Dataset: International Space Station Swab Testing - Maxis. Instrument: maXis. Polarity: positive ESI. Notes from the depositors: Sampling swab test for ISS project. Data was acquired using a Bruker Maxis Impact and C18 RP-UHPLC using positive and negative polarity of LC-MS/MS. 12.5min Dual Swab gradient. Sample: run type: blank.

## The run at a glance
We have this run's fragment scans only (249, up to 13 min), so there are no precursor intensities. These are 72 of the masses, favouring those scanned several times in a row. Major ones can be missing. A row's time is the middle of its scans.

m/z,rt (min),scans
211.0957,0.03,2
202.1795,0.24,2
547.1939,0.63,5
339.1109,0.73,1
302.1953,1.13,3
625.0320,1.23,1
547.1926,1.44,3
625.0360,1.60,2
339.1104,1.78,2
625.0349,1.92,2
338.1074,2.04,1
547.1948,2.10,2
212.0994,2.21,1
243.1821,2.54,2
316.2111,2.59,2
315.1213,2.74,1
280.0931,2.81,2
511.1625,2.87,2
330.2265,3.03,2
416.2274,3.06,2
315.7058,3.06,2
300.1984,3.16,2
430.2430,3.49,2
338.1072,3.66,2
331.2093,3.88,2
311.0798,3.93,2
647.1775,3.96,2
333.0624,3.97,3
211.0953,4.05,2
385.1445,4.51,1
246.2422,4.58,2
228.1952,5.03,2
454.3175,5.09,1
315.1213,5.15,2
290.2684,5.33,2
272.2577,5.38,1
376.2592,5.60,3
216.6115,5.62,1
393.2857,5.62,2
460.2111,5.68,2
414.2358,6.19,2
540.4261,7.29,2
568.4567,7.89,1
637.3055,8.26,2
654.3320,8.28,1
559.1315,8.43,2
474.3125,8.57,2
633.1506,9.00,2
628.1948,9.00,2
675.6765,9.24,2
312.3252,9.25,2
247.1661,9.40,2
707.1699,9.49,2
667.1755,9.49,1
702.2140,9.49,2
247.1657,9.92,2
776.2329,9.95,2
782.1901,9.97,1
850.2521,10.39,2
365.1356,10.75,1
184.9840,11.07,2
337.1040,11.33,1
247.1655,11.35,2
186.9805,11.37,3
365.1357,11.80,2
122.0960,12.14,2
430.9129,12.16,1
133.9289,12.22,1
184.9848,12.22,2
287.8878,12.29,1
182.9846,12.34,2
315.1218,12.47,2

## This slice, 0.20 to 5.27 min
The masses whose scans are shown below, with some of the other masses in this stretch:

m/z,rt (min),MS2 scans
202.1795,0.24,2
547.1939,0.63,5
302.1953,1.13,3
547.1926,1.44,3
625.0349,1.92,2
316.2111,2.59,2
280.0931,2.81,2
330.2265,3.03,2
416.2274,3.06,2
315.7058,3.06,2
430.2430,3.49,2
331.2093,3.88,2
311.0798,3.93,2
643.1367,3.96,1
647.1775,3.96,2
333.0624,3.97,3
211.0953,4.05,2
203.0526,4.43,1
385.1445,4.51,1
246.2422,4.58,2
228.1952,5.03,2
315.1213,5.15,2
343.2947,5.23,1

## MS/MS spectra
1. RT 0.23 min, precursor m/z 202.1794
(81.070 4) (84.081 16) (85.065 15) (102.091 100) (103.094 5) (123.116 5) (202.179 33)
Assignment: Neutral formula C11H23NO2 ([M+H]+); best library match 4-Hydroxy-1-(2-hydroxyethyl)-2,2,6,6-tetramethylpiperidine, SMILES CC1(C)CC(O)CC(C)(C)N1CCO. Regioisomers cannot be ruled out by MS2.
Assigned peaks:
- m/z 81.070 C6H9+
- m/z 84.081 C5H10N+ tetrahydropyridinium (piperidine type)
- m/z 85.065 C5H9O+
- m/z 102.091 C5H12NO+
- m/z 123.116 C9H15+
- m/z 202.179 C11H24NO2+ precursor

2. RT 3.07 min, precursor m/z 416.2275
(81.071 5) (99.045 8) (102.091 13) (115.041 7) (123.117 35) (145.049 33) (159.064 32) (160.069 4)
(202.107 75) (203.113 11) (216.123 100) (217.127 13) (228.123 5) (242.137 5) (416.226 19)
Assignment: Likely formula C20H33NO8 ([M+H]+, ion C20H34NO8+).
Assigned peaks:
- m/z 81.071 C6H9+
- m/z 99.045 C5H7O2+
- m/z 102.091 C5H12NO+
- m/z 123.117 C9H15+
- m/z 145.049 C6H9O4+
- m/z 159.064 C7H11O4+
- m/z 202.107 C9H16NO4+
- m/z 216.123 C10H18NO4+
- m/z 228.123 C11H18NO4+
- m/z 242.137 C12H20NO4+
- m/z 416.226 C20H34NO8+ precursor

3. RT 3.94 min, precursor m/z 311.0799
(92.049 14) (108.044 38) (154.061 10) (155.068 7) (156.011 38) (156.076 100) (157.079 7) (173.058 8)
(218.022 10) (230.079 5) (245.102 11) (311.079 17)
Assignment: [M+H]+ of C12H14N4O4S, probably Sulfadimethoxine, COc1cc(NS(=O)(=O)c2ccc(N)cc2)nc(OC)n1. Class: Benzene and substituted derivatives.
Assigned peaks:
- m/z 92.049 C6H6N+
- m/z 108.044 C6H6NO+
- m/z 154.061 C6H8N3O2+
- m/z 156.011 C6H6NO2S+
- m/z 156.076 C6H10N3O2+
- m/z 218.022 C6H8N3O4S+ (C6H7N lost)
- m/z 245.102 C12H13N4O2+ (H2O2S lost)
- m/z 311.079 C12H15N4O4S+ precursor
Candidates for C12H14N4O4S [M+H]+, with the chance of each:
- Sulfadimethoxine, COc1cc(NS(=O)(=O)c2ccc(N)cc2)nc(OC)n1 (0.79)
- sulphamoprine, COc1cc(OC)nc(NS(=O)(=O)c2ccc(N)cc2)n1 (0.09)
- Sulfadoxine, COc1ncnc(NS(=O)(=O)c2ccc(N)cc2)c1OC (0.05)
- not listed (0.07)

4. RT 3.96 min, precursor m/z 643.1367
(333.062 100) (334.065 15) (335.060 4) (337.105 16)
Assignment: Comes out with scan 3, and the two masses fit one molecule, C12H14N4O4S, as [M+H]+ there and [2M+Na]+ here. The ion is then C24H28N8NaO8S2+.

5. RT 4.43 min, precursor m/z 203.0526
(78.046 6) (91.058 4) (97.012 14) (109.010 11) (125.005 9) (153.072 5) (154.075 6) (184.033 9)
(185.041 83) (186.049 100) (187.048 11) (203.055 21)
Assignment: C12H10OS, [M+H]+: Diphenylsulfoxide or an isomer (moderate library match). O=S(c1ccccc1)c1ccccc1. Belongs to Benzenoids / Benzene and substituted derivatives.
Assigned peaks:
- m/z 97.012 C5H5S+
- m/z 109.010 C6H5S+ (C6H6O lost)
- m/z 125.005 C6H5OS+ (C6H6 lost)
- m/z 185.041 C12H9S+ (H2O lost)

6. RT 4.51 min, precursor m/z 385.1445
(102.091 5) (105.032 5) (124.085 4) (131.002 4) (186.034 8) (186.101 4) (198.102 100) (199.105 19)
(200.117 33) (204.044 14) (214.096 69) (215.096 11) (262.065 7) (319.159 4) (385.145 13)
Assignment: Likely formula C18H20N6O2S ([M+H]+, ion C18H21N6O2S+).
Assigned peaks:
- m/z 102.091 C5H12NO+
- m/z 124.085 C6H10N3+
- m/z 186.101 C11H12N3+
- m/z 200.117 C12H14N3+
- m/z 214.096 C12H12N3O+
- m/z 215.096 C8H15N4OS+
- m/z 385.145 C18H21N6O2S+ precursor
Candidates for C18H20N6O2S [M+H]+, with the chance of each:
- Cc1cc(C)nc(Nc2ccc(S(=O)(=O)Nc3nc(C)cc(C)n3)cc2)n1 (in silico) (0.23)
- not listed (0.77)

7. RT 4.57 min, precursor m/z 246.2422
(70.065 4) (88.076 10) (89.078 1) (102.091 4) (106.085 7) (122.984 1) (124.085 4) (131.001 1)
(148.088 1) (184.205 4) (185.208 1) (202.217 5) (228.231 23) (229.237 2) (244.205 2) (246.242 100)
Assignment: Ion formula C14H32NO2+; adduct and structure open.
Assigned peaks:
- m/z 184.205 C12H26N+ (C2H6O2 lost)
- m/z 202.217 C12H28NO+ (C2H4O lost)
- m/z 228.231 C14H30NO+ (H2O lost)
- m/z 246.242 C14H32NO2+ precursor

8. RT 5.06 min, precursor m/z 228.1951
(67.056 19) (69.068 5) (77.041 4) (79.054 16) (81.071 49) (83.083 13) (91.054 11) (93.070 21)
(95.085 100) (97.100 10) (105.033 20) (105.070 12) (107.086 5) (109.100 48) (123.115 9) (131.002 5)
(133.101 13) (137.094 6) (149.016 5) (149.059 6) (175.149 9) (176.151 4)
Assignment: Ion formula C13H26NO2+; adduct and structure open.
Assigned peaks:
- m/z 69.068 C5H9+
- m/z 79.054 C6H7+
- m/z 81.071 C6H9+
- m/z 83.083 C6H11+
- m/z 91.054 C7H7+
- m/z 93.070 C7H9+
- m/z 95.085 C7H11+
- m/z 97.100 C7H13+
- m/z 105.070 C8H9+
- m/z 107.086 C8H11+
- m/z 109.100 C8H13+
- m/z 123.115 C9H15+
- m/z 133.101 C10H13+
- m/z 175.149 C13H19+ (2 H2O + NH3 lost)

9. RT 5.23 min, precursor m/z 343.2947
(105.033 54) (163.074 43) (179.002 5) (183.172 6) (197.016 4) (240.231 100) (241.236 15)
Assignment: Ion formula C19H39N2O3+; adduct and structure open. Class: Carboxylic acids and derivatives.
Assigned peaks:
- m/z 105.033 C7H5O+
- m/z 163.074 C10H11O2+
- m/z 183.172 C12H23O+
- m/z 240.231 C15H30NO+

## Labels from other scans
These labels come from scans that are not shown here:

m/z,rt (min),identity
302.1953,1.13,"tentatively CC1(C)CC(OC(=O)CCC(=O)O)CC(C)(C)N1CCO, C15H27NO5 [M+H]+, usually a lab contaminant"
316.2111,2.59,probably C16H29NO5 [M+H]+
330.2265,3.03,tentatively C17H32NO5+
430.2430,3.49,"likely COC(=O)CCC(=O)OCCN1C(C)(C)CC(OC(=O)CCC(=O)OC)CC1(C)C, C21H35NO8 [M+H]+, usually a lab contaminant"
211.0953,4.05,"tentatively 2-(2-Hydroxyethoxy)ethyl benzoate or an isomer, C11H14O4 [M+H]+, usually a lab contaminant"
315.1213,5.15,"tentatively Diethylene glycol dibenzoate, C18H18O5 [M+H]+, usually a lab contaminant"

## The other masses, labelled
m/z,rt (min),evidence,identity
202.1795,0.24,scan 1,"putatively 4-Hydroxy-1-(2-hydroxyethyl)-2,2,6,6-tetramethylpiperidine, C11H23NO2 [M+H]+, usually a lab contaminant"
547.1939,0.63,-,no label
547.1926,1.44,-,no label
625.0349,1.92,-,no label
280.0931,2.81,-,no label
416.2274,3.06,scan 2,probably C20H33NO8 [M+H]+
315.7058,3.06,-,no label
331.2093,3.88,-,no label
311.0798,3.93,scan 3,"likely Sulfadimethoxine, C12H14N4O4S [M+H]+, often an added standard"
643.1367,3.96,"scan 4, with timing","probably [2M+Na]+ of the molecule that gives 311.0798 (likely Sulfadimethoxine), often an added standard"
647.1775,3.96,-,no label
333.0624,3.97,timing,"probably [M+Na]+ of the molecule that gives 311.0798 (likely Sulfadimethoxine), often an added standard"
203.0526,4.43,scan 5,"tentatively Diphenylsulfoxide or an isomer, C12H10OS [M+H]+, usually a lab contaminant"
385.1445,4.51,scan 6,probably C18H20N6O2S [M+H]+
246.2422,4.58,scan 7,C14H32NO2+
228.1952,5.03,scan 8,C13H26NO2+
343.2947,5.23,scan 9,C19H39N2O3+

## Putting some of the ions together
- At 3.93 min, 3 masses probably come from one molecule, likely Sulfadimethoxine (C12H14N4O4S), often an added standard: 311.0798 [M+H]+, 333.0624 [M+Na]+ and 643.1367 [2M+Na]+.